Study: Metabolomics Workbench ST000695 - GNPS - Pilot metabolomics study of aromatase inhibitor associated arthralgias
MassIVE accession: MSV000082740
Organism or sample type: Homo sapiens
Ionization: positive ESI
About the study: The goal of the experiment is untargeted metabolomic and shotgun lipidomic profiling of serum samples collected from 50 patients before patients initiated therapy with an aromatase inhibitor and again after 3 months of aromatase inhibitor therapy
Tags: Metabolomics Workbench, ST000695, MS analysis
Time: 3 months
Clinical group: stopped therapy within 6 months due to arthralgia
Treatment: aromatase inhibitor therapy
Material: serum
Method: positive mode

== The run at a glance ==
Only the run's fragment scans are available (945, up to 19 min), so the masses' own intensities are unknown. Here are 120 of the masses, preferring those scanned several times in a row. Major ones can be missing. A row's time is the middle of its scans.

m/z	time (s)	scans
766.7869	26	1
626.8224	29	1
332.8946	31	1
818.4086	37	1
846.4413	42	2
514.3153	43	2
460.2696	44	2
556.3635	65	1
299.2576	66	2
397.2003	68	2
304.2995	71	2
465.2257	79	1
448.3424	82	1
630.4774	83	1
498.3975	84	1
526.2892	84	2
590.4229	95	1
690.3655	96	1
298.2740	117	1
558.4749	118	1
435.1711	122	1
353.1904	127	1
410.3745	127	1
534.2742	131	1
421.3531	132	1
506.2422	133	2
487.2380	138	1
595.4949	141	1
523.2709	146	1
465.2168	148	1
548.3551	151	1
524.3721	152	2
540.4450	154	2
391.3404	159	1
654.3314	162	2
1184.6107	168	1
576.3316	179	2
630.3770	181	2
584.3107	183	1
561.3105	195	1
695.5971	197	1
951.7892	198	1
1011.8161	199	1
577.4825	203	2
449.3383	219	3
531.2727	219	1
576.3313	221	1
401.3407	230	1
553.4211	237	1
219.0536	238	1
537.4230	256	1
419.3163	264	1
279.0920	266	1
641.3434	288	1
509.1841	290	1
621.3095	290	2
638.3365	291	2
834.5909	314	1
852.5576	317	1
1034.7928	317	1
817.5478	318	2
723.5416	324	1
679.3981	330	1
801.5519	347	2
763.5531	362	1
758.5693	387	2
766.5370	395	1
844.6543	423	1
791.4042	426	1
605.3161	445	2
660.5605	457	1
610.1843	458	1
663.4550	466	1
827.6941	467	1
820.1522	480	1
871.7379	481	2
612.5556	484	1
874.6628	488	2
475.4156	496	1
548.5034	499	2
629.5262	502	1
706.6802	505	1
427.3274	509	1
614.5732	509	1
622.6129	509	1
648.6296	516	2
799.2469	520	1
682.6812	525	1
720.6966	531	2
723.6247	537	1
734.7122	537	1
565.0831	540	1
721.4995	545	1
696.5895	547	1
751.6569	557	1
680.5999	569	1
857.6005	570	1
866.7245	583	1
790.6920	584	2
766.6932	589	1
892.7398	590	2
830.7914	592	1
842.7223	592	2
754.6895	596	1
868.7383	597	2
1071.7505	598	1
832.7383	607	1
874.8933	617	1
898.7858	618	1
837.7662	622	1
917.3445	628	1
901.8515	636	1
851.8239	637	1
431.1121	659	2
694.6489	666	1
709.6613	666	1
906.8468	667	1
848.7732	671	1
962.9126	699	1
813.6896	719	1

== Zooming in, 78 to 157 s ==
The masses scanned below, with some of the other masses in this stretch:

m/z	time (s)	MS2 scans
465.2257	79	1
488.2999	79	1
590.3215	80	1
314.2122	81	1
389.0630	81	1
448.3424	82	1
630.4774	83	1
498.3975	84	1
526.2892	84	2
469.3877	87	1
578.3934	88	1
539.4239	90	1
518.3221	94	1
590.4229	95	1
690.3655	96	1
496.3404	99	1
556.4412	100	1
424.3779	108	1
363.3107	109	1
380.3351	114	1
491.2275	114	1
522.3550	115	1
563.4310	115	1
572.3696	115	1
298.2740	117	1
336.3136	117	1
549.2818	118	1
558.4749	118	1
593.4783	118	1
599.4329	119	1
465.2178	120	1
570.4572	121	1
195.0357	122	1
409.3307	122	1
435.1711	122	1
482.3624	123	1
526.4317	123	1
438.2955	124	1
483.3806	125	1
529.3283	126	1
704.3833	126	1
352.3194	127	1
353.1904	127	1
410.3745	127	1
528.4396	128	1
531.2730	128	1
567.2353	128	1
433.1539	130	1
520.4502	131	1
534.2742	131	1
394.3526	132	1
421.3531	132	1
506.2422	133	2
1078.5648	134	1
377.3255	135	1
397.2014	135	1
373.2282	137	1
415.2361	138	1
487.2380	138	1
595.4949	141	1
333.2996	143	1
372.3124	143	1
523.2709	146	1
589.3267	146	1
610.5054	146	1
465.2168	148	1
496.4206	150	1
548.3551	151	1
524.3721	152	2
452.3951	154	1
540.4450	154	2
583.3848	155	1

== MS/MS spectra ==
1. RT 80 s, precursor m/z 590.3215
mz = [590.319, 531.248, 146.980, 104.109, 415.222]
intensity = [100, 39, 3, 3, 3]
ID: Tentatively the lipid LPC 22:6 (C30H50NO7P, [M+Na]+).
Peak assignments:
  m/z 415.222 C19H37NaO6P+ (loss of C11H13NO)
  m/z 531.248 C27H41NaO7P+ (loss of C3H9N)
  m/z 590.319 C30H50NNaO7P+ precursor

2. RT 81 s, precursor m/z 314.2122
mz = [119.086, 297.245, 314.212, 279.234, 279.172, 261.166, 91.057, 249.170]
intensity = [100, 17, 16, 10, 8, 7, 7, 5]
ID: Candidate ion formulas, none certain: C20H28NO2+ 0.70. Top candidate: [M+H]+ of C20H27NO2. If C20H28NO2+: assigned product ions: 261.166 C20H21+, 119.086 C9H11+.

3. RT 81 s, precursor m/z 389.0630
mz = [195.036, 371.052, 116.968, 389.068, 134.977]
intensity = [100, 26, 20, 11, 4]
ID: The ion at 195.036 would be the monomer if this is a proton-bound dimer. Neutral losses: H2O to 371.052.

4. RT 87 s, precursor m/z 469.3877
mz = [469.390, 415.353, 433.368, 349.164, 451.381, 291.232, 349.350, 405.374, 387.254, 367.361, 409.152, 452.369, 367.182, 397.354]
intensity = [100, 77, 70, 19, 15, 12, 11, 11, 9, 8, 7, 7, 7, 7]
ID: Neutral losses: 2 H2O to 433.368, CH2O2 + H2O to 405.374.

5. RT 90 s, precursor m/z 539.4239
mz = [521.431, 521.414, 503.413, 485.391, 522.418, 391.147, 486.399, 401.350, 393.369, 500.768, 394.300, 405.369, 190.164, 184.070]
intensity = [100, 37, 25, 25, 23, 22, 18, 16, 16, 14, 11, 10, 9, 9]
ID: Neutral losses: H2O to 521.414, C6H10O4 to 393.369.

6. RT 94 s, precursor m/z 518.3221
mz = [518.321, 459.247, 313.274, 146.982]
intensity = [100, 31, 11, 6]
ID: Tentatively the lipid LPC 16:0 (C24H50NO7P, [M+Na]+).
Peak assignments:
  m/z 146.982 C2H5NaO4P+
  m/z 313.274 C19H37O3+
  m/z 459.247 C21H41NaO7P+ (loss of C3H9N)
  m/z 518.321 C24H50NNaO7P+ precursor

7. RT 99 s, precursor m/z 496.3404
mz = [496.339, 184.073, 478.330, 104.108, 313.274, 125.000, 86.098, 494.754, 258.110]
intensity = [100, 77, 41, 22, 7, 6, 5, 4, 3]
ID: Comes out with scan 6, and together they fit one molecule, C24H50NO7P, as [M+Na]+ there and [M+H]+ here. Fragments are those of a lysophosphatidylcholine. Mass fits LPC 16:0, C24H50NO7P, as [M+H]+. Branching and the place of the chain on the backbone are not determined.
Peak assignments:
  m/z 86.098 C5H12N+
  m/z 104.108 C5H14NO+
  m/z 125.000 C2H6O4P+
  m/z 184.073 C5H15NO4P+
  m/z 258.110 C8H21NO6P+
  m/z 313.274 C19H37O3+ (loss of C5H14NO4P)
  m/z 478.330 C24H49NO6P+ (loss of H2O)
  m/z 496.339 C24H51NO7P+ precursor

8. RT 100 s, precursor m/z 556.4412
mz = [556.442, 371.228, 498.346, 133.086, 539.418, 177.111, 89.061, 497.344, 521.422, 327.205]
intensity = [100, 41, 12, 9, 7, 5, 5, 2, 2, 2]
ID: Tentatively Octaethylene glycol monododecyl ether, CCCCCCCCCCCCOCCOCCOCCOCCOCCOCCOCCOCCO or a related isomer (C28H58O9, [M+NH4]+).
Peak assignments:
  m/z 89.061 C4H9O2+
  m/z 133.086 C6H13O3+
  m/z 177.111 C8H17O4+
  m/z 371.228 C16H35O9+ (loss of C12H27N)
  m/z 539.418 C28H59O9+ (loss of NH3)
  m/z 556.442 C28H62NO9+ precursor

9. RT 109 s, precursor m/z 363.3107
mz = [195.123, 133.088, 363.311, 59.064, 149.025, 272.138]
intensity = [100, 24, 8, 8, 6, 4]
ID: Tentatively 3,6,9,12-Tetraoxatetracosan-1-ol, CCCCCCCCCCCCOCCOCCOCCOCCO or a related isomer (C20H42O5, [M+H]+). Likely class: Organooxygen compounds.
Peak assignments:
  m/z 195.123 C8H19O5+ (loss of C12H24)
  m/z 363.311 C20H43O5+ precursor
Candidates for C20H42O5 [M+H]+, with the chance of each:
  3,6,9,12-Tetraoxatetracosan-1-ol, CCCCCCCCCCCCOCCOCCOCCOCCO (0.34)
  2-[2-[2-(2-dodecan-2-yloxyethoxy)ethoxy]ethoxy]ethanol, CCCCCCCCCCC(C)OCCOCCOCCOCCO (0.06)
  something else (0.60)

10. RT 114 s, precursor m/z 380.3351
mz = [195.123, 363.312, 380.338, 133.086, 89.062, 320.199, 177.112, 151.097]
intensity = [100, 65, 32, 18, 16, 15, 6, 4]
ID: Appears at about the same time as scan 9, and the two masses fit one molecule, C20H42O5, as [M+H]+ there and [M+NH4]+ here. [M+NH4]+ of C20H42O5; probably 3,6,9,12-Tetraoxatetracosan-1-ol, CCCCCCCCCCCCOCCOCCOCCOCCO or a near isomer.
Peak assignments:
  m/z 151.097 C6H15O4+
  m/z 195.123 C8H19O5+ (loss of C12H27N)
  m/z 363.312 C20H43O5+ (loss of NH3)
  m/z 380.338 C20H46NO5+ precursor

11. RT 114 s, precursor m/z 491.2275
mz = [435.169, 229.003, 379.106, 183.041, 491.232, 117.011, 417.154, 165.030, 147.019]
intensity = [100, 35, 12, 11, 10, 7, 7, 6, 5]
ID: Best ion formula, uncertain: C23H41O7P2+.
Peak assignments:
  m/z 229.003 C5H11O6P2+
  m/z 379.106 C15H25O7P2+ (loss of C8H16)
  m/z 435.169 C19H33O7P2+ (loss of C4H8)
  m/z 491.232 C23H41O7P2+ precursor

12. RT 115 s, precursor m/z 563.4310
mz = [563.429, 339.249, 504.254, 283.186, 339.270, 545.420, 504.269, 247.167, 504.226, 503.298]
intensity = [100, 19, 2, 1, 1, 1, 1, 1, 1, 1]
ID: Best ion formula, uncertain: C32H60NaO6+. This ion alone may not settle the call.

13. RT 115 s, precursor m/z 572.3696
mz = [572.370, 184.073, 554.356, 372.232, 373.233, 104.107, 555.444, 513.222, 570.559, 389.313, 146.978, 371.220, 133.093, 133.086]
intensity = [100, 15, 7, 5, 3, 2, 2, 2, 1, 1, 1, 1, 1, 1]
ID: C30H55NO7P+; most likely C30H54NO7P as [M+H]+. No structure assigned.
Peak assignments:
  m/z 104.107 C5H14NO+
  m/z 184.073 C5H15NO4P+
  m/z 371.220 C16H36O7P+
  m/z 372.232 C19H35NO4P+
  m/z 373.233 C16H38O7P+ (loss of C14H17N)
  m/z 572.370 C30H55NO7P+ precursor

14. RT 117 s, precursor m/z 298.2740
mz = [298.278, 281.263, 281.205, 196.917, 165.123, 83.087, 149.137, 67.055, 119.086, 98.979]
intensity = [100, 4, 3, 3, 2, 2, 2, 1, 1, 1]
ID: Fragments with one fitting formula: 67.055 C5H7+.

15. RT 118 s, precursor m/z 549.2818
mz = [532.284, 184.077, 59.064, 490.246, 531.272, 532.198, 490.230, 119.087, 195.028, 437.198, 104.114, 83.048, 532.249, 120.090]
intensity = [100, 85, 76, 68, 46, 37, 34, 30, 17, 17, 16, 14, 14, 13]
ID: Neutral losses: H2O to 531.272. Fragments with one fitting formula: 119.087 C9H11+.

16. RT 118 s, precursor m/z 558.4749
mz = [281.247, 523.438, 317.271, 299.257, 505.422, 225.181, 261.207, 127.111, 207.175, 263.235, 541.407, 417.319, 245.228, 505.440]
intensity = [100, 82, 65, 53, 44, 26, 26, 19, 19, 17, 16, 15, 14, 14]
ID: Best ion formula, uncertain: C32H64NO6+.
Peak assignments:
  m/z 127.111 C8H15O+
  m/z 207.175 C14H23O+
  m/z 245.228 C18H29+
  m/z 261.207 C14H29O4+
  m/z 281.247 C18H33O2+
  m/z 299.257 C18H35O3+
  m/z 317.271 C18H37O4+
  m/z 523.438 C32H59O5+ (loss of H2O + NH3)

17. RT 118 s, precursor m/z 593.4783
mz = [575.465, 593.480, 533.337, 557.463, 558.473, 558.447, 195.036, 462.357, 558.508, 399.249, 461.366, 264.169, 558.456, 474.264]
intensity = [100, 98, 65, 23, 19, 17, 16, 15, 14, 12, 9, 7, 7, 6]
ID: Best ion formula, uncertain: C36H65O6+.

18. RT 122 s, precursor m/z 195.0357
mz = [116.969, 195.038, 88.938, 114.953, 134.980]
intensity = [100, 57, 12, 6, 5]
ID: Likely inorganic or metal-containing ion.

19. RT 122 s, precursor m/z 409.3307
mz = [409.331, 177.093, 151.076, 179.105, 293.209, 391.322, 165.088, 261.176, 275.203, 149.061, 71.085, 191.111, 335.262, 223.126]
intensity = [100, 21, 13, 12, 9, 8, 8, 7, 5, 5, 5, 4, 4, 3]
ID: Best ion formula, uncertain: C25H45O4+. A better scan would help confirm this.

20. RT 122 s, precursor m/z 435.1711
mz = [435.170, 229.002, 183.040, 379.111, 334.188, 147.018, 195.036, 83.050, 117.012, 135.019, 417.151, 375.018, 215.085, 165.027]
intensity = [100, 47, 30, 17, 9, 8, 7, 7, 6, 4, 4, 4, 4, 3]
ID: Best ion formula, uncertain: C19H33O7P2+. A better scan would help confirm this.

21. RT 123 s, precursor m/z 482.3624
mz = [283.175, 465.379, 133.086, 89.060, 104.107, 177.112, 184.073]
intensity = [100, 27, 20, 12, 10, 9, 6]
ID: Best ion formula, uncertain: C24H53NO6P+.

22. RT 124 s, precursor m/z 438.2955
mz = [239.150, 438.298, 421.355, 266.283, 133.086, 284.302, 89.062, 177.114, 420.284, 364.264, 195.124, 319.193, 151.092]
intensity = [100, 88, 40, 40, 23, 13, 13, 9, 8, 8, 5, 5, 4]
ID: Best ion formula, uncertain: C21H45NO6P+.

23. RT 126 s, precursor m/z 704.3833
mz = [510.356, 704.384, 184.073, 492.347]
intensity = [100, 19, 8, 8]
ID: Candidate ion formulas, none certain: C34H58NO14+ 0.14; C38H58NO9S+ 0.10.

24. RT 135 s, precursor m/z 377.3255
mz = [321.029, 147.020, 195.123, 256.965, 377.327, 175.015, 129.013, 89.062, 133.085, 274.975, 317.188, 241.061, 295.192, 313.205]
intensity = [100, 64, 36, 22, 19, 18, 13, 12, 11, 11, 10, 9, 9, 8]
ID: Best ion formula, uncertain: C21H45O5+.

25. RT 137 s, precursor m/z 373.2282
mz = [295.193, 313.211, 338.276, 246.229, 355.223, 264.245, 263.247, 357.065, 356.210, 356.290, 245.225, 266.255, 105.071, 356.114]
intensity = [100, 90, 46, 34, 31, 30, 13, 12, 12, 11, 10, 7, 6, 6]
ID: Fragments with one fitting formula: 105.071 C8H9+.

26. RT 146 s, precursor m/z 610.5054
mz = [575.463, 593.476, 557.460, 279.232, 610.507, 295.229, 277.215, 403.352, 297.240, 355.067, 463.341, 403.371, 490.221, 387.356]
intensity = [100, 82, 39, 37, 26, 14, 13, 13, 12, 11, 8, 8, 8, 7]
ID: Best ion formula, uncertain: C36H68NO6+. This ion alone may not settle the call.
Peak assignments:
  m/z 279.232 C18H31O2+
  m/z 557.460 C36H61O4+ (loss of 2 H2O + NH3)
  m/z 593.476 C36H65O6+ (loss of NH3)
  m/z 610.507 C36H68NO6+ precursor

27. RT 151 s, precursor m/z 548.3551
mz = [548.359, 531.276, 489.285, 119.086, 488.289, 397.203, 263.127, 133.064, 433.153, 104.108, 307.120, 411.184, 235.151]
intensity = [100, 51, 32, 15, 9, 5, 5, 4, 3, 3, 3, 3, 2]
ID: Neutral losses: C3H9N to 489.285. Fragments with one fitting formula: 119.086 C9H11+, 104.108 C5H14NO+.

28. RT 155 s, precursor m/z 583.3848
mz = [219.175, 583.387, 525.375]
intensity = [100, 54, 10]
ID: Best ion formula, uncertain: C33H51N4O5+.
Peak assignments:
  m/z 219.175 C15H23O+
  m/z 583.387 C33H51N4O5+ precursor
Candidates for C33H47N3O5 [M+NH4]+, with the chance of each:
  CC(C)(C)c1cc(Cn2c(=O)[nH]c(=O)n(Cc3cc(C(C)(C)C)c(O)c(C(C)(C)C)c3)c2=O)cc(C(C)(C)C)c1O (0.46)
  something else (0.54)

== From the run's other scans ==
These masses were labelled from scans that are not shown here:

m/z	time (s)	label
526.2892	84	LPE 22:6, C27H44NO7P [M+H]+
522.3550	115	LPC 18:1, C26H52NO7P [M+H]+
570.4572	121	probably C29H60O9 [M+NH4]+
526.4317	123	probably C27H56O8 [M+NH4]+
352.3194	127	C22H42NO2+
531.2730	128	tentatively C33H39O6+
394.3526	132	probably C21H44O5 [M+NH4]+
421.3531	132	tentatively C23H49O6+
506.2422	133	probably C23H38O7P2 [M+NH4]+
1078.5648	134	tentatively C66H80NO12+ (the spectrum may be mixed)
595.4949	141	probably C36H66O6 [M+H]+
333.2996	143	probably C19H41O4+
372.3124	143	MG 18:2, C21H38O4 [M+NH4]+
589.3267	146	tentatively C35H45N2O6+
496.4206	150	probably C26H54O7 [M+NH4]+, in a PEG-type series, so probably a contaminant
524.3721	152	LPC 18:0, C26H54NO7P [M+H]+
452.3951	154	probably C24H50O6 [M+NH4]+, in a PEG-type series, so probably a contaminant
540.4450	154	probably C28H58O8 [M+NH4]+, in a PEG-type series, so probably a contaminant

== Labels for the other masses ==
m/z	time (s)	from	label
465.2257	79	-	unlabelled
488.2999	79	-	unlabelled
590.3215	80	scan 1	tentatively LPC 22:6, C30H50NO7P [M+Na]+
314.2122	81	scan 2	unlabelled
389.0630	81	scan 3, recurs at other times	unlabelled (perhaps background, or a peak's tail)
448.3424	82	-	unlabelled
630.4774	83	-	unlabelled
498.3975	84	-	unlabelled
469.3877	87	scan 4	unlabelled
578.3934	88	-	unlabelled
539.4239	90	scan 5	unlabelled
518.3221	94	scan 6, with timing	probably [M+Na]+ of the molecule that gives 496.3404 (LPC 16:0)
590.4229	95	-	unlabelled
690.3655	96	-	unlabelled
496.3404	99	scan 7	LPC 16:0, C24H50NO7P [M+H]+
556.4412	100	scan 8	tentatively Octaethylene glycol monododecyl ether or an isomer, C28H58O9 [M+NH4]+, usually a lab contaminant
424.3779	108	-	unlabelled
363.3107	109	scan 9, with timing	probably [M+H]+ of the molecule that gives 380.3351 (likely 3,6,9,12-Tetraoxatetracosan-1-ol or an isomer), usually a lab contaminant
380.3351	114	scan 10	likely 3,6,9,12-Tetraoxatetracosan-1-ol or an isomer, C20H42O5 [M+NH4]+, usually a lab contaminant
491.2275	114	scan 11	tentatively C23H41O7P2+
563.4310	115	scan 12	tentatively C32H60NaO6+
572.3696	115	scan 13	probably C30H54NO7P [M+H]+
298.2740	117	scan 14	unlabelled
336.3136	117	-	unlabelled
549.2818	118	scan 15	unlabelled
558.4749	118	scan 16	tentatively C32H64NO6+
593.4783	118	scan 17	tentatively C36H65O6+
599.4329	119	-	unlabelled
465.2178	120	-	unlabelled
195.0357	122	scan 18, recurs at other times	probably an inorganic or metal-containing ion (perhaps background, or a peak's tail)
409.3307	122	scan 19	tentatively C25H45O4+
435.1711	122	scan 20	tentatively C19H33O7P2+
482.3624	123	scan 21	tentatively C24H53NO6P+
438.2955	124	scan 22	tentatively C21H45NO6P+
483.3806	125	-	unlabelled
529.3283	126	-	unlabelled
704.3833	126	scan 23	unlabelled
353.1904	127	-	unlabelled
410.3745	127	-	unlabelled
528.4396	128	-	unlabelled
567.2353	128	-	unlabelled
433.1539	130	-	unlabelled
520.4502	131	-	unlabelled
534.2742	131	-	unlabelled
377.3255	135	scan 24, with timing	probably [M+H]+ of the molecule that gives 394.3526 (C21H44O5)
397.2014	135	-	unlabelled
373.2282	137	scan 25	unlabelled
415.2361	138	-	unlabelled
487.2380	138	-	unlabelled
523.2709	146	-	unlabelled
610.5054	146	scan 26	tentatively C36H68NO6+
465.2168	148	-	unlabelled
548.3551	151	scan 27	unlabelled
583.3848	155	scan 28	tentatively C33H51N4O5+

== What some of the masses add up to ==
- At 99 s, 2 masses probably come from one molecule, LPC 16:0 (C24H50NO7P): 496.3404 [M+H]+ and 518.3221 [M+Na]+.
- At 114 s, 2 masses probably come from one molecule, likely 3,6,9,12-Tetraoxatetracosan-1-ol or an isomer (C20H42O5), usually a lab contaminant: 380.3351 [M+NH4]+ and 363.3107 [M+H]+.
- At 132 s, 2 masses probably come from one molecule, C21H44O5: 394.3526 [M+NH4]+ and 377.3255 [M+H]+.